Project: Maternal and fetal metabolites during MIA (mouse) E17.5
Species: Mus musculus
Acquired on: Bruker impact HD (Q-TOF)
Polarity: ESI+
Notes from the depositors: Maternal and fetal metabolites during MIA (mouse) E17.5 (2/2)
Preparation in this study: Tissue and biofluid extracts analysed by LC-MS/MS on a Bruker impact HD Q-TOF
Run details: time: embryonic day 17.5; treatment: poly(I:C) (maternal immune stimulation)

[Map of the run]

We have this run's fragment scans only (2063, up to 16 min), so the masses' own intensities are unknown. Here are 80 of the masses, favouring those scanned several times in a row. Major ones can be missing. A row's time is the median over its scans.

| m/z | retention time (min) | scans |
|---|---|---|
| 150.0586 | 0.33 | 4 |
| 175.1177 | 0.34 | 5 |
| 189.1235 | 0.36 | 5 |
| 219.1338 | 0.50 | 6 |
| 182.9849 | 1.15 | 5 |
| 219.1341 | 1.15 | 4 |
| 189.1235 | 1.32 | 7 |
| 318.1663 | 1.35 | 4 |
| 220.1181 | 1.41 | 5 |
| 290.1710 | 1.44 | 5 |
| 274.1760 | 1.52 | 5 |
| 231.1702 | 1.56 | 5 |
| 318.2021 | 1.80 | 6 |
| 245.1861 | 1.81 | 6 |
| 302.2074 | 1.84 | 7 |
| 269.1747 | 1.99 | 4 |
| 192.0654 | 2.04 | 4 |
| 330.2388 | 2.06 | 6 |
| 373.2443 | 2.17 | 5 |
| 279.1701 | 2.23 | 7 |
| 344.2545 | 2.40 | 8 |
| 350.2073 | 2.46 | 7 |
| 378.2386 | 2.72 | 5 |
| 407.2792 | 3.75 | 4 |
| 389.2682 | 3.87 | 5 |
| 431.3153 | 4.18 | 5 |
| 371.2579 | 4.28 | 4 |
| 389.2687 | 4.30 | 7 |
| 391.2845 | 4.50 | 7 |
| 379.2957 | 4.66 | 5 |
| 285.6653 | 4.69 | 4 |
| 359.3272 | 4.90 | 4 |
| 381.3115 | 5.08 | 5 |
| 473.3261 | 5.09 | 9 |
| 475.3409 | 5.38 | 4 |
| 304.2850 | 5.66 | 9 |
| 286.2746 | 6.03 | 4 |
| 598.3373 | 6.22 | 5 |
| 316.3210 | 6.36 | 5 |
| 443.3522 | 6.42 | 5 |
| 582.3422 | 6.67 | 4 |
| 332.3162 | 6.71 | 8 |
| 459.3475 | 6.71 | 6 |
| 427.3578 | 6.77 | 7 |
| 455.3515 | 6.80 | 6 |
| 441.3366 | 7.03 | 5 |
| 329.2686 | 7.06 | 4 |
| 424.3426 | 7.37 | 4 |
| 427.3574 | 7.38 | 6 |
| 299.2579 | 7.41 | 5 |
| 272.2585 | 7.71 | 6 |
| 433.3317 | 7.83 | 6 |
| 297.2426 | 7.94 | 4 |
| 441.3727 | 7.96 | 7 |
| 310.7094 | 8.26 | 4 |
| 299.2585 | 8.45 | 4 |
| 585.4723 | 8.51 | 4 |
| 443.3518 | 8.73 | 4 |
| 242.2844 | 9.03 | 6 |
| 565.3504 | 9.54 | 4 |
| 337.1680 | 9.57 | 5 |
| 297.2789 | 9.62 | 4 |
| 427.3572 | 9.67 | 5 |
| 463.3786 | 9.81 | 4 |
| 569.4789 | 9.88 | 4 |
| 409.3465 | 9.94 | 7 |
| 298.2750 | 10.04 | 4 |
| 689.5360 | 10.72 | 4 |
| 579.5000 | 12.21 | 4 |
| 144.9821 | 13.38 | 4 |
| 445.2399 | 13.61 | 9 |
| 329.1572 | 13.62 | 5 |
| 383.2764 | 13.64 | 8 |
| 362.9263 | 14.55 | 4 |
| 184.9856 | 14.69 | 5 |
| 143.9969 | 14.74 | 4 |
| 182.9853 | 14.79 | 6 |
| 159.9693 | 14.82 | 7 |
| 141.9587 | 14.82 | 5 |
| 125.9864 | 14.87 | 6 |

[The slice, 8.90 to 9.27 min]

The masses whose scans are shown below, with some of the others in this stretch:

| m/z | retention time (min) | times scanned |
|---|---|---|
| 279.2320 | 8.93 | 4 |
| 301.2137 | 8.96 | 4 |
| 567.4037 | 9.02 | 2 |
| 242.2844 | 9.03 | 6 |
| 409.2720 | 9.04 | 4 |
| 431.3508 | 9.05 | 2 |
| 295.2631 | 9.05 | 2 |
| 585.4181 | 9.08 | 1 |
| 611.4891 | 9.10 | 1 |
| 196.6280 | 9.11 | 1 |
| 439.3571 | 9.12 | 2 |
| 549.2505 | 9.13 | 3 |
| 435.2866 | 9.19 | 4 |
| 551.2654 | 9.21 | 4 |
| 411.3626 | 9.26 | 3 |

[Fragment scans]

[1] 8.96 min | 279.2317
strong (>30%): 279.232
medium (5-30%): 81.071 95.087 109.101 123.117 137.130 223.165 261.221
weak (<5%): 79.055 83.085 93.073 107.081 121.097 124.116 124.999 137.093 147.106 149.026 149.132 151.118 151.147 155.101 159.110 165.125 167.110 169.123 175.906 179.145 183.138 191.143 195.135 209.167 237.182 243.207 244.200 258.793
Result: Ion formula C18H31O2+; adduct and structure open. Confidence 1.00.
Fragment ions:
79.055 = C6H7+
81.071 = C6H9+
83.085 = C6H11+
95.087 = C7H11+
109.101 = C8H13+
123.117 = C9H15+
149.132 = C11H17+
151.147 = C11H19+
169.123 = C10H17O2+
183.138 = C11H19O2+ loss of C7H12
191.143 = C13H19O+ loss of C5H12O
261.221 = C18H29O+ loss of H2O
279.232 = C18H31O2+ (precursor)

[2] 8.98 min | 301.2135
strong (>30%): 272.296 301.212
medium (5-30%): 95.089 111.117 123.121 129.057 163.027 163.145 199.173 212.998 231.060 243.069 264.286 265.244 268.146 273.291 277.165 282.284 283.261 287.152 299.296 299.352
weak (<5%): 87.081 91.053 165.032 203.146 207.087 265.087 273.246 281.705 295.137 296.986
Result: Ion formula C18H30NaO2+; adduct and structure open. Another ion of the same compound would help confirm this.

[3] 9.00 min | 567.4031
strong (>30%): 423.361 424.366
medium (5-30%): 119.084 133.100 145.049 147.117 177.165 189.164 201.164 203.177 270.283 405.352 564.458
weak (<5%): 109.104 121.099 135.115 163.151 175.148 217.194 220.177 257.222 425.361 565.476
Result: Ion formula probably C36H55O5+. Confidence 0.88.
Candidates for C36H56O6 [M+H-H2O]+, with the chance of each:
CC1=C(O)C(=O)CC(OC2CC(C)(C)CC3C4=CCC5C6(C)CCC(O)C(C)(CO)C6CCC5(C)C4(C)CCC23C)O1 (0.14)
not listed (0.86)
Fragment ions:
133.100 = C10H13+
145.049 = C6H9O4+
147.117 = C11H15+
175.148 = C13H19+
177.165 = C13H21+
189.164 = C14H21+
201.164 = C15H21+
217.194 = C16H25+
405.352 = C30H45+
423.361 = C30H47O+
425.361 = C26H49O4+

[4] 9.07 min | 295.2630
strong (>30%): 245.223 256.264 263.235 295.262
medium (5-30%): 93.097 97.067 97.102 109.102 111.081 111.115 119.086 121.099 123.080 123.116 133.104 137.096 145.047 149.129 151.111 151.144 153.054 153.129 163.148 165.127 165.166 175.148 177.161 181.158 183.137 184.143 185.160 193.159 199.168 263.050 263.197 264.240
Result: Ion formula C19H35O2+; adduct and structure open.

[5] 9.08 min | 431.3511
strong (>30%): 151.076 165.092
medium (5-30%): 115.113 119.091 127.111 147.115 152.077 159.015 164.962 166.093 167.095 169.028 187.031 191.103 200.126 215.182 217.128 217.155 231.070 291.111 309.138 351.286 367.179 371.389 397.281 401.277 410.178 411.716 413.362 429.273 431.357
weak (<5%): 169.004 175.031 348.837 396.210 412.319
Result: Ion formula probably C28H47O3+. Confidence 0.81.
Fragment ions:
115.113 = C7H15O+
127.111 = C8H15O+
151.076 = C9H11O2+
165.092 = C10H13O2+
431.357 = C28H47O3+ (precursor)

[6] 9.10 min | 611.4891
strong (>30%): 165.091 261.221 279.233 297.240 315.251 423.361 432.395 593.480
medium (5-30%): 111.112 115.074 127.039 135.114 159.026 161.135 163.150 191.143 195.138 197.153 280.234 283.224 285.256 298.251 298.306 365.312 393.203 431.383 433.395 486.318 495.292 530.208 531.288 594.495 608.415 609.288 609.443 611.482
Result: Ion formula probably C36H67O7+. Confidence 0.64.
Fragment ions:
127.039 = C6H7O3+
165.091 = C10H13O2+
191.143 = C13H19O+
195.138 = C12H19O2+
197.153 = C12H21O2+
261.221 = C18H29O+
279.233 = C18H31O2+
285.256 = C21H33+
297.240 = C18H33O3+
315.251 = C18H35O4+
593.480 = C36H65O6+ loss of H2O
611.482 = C36H67O7+ (precursor)

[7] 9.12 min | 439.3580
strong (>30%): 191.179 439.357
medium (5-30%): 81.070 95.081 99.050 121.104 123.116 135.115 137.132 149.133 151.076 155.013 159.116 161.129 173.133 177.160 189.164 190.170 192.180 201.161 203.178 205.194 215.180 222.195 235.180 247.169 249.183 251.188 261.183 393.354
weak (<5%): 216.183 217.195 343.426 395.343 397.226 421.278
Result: Ion formula C30H47O2+; adduct and structure open. Confidence 1.00. Likely class: Prenol lipids.
Fragment ions:
81.070 = C6H9+
123.116 = C9H15+
137.132 = C10H17+
149.133 = C11H17+
151.076 = C9H11O2+
159.116 = C12H15+
173.133 = C13H17+
189.164 = C14H21+
191.179 = C14H23+
205.194 = C15H25+
215.180 = C16H23+
217.195 = C16H25+
247.169 = C16H23O2+
249.183 = C16H25O2+
261.183 = C17H25O2+
393.354 = C29H45+ loss of CH2O2
439.357 = C30H47O2+ (precursor)

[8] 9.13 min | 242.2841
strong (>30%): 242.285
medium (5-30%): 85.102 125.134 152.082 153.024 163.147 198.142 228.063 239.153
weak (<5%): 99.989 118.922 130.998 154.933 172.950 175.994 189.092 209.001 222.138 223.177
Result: Ion formula C16H36N+; adduct and structure open.

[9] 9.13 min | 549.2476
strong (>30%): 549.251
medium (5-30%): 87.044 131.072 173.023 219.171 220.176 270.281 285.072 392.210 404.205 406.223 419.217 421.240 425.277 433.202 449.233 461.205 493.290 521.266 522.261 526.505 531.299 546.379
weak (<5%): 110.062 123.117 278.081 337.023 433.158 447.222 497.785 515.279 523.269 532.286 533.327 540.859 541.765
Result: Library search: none. No formula scored well. By mass alone: 123.117 C9H15+, 87.044 C4H7O2+.

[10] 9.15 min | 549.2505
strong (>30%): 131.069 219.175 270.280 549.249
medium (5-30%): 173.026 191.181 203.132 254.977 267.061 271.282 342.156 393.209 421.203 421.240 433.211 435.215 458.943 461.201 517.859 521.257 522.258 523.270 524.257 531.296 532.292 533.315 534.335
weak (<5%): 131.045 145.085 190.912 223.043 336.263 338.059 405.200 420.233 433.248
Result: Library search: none. No formula scored well. Mass differences fit CO to 521.257.

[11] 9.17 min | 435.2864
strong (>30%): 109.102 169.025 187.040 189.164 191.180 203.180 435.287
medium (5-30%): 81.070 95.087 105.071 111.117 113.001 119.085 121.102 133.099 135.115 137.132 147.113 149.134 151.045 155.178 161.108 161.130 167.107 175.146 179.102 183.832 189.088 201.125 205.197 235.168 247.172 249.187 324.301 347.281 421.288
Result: Ion formula probably C22H44O6P+. Confidence 0.56.
Candidates for C22H43O6P [M+H]+, with the chance of each:
CCCCCC=CCC=CCCCCCCCCOCC(O)COP(=O)(O)OC (in silico) (0.17)
not listed (0.83)
Fragment ions:
81.070 = C6H9+
95.087 = C7H11+
105.071 = C8H9+
109.102 = C8H13+
111.117 = C8H15+
119.085 = C9H11+
121.102 = C9H13+
137.132 = C10H17+
155.178 = C11H23+
167.107 = C10H15O2+
169.025 = C4H10O5P+
189.164 = C14H21+
191.180 = C14H23+
203.180 = C15H23+
205.197 = C15H25+
235.168 = C15H23O2+
435.287 = C22H44O6P+ (precursor)

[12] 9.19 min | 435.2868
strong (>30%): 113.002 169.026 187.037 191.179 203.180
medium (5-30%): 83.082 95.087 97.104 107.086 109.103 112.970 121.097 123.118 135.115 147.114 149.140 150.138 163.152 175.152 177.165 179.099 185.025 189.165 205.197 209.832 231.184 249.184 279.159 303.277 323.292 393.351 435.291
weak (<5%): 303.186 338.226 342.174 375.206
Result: Ion formula probably C22H44O6P+. Confidence 0.56.
Candidates for C22H43O6P [M+H]+, with the chance of each:
CCCCCC=CCC=CCCCCCCCCOCC(O)COP(=O)(O)OC (in silico) (0.17)
not listed (0.83)
Fragment ions:
107.086 = C8H11+
109.103 = C8H13+
123.118 = C9H15+
169.026 = C4H10O5P+
177.165 = C13H21+
187.037 = C4H12O6P+
189.165 = C14H21+
191.179 = C14H23+
203.180 = C15H23+
205.197 = C15H25+
323.292 = C21H39O2+
435.291 = C22H44O6P+ (precursor)

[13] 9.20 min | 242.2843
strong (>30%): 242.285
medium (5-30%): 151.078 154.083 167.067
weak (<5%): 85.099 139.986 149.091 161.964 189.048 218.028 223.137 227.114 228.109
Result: Ion formula C16H36N+; adduct and structure open.

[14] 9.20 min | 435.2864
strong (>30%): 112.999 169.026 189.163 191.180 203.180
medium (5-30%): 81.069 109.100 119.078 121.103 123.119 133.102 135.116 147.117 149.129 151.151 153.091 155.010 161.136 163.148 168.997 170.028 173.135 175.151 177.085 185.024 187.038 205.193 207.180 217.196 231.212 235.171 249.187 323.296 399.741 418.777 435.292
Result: Ion formula probably C22H44O6P+. Confidence 0.56.
Candidates for C22H43O6P [M+H]+, with the chance of each:
CCCCCC=CCC=CCCCCCCCCOCC(O)COP(=O)(O)OC (in silico) (0.17)
not listed (0.83)
Fragment ions:
81.069 = C6H9+
112.999 = CH6O4P+
133.102 = C10H13+
135.116 = C10H15+
147.117 = C11H15+
153.091 = C9H13O2+
155.010 = C3H8O5P+
163.148 = C12H19+
169.026 = C4H10O5P+
189.163 = C14H21+
191.180 = C14H23+
203.180 = C15H23+
217.196 = C16H25+
231.212 = C17H27+
235.171 = C15H23O2+
323.296 = C21H39O2+
435.292 = C22H44O6P+ (precursor)

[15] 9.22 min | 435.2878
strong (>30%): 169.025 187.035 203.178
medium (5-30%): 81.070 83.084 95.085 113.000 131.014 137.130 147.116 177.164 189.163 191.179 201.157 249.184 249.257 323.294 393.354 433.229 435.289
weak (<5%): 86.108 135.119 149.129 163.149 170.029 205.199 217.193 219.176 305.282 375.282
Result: Ion formula probably C22H44O6P+. Confidence 0.56.
Candidates for C22H43O6P [M+H]+, with the chance of each:
CCCCCC=CCC=CCCCCCCCCOCC(O)COP(=O)(O)OC (in silico) (0.17)
not listed (0.83)
Fragment ions:
81.070 = C6H9+
83.084 = C6H11+
95.085 = C7H11+
113.000 = CH6O4P+
147.116 = C11H15+
163.149 = C12H19+
169.025 = C4H10O5P+
177.164 = C13H21+
189.163 = C14H21+
191.179 = C14H23+
203.178 = C15H23+
217.193 = C16H25+
219.176 = C15H23O+
249.257 = C18H33+
305.282 = C21H37O+
323.294 = C21H39O2+
435.289 = C22H44O6P+ (precursor)

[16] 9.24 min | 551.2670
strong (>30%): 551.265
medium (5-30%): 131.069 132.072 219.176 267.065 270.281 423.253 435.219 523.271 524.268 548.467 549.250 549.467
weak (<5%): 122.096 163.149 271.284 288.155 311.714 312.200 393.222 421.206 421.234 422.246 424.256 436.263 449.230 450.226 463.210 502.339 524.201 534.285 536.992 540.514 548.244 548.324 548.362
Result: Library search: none. No formula scored well. Mass differences fit CO to 523.271. By mass alone: 163.149 C12H19+.

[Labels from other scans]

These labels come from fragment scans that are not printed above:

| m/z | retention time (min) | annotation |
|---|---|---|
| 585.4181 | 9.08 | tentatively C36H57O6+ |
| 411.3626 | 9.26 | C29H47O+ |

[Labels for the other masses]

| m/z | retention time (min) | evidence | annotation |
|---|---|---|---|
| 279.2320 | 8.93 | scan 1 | C18H31O2+ |
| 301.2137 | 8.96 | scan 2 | probably C18H30NaO2+ |
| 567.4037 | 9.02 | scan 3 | tentatively C36H55O5+ |
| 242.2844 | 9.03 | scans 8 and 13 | probably C16H36N+ |
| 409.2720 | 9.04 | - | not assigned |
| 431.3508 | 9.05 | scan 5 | tentatively C28H47O3+ |
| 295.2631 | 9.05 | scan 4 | probably C19H35O2+ |
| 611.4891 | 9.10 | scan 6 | tentatively C36H67O7+ |
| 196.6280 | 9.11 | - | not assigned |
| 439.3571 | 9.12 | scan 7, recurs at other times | C30H47O2+ (perhaps background, or a peak's tail) |
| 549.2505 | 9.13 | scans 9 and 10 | not assigned |
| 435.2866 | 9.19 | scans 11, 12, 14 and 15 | tentatively C22H44O6P+ |
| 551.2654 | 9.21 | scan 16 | not assigned |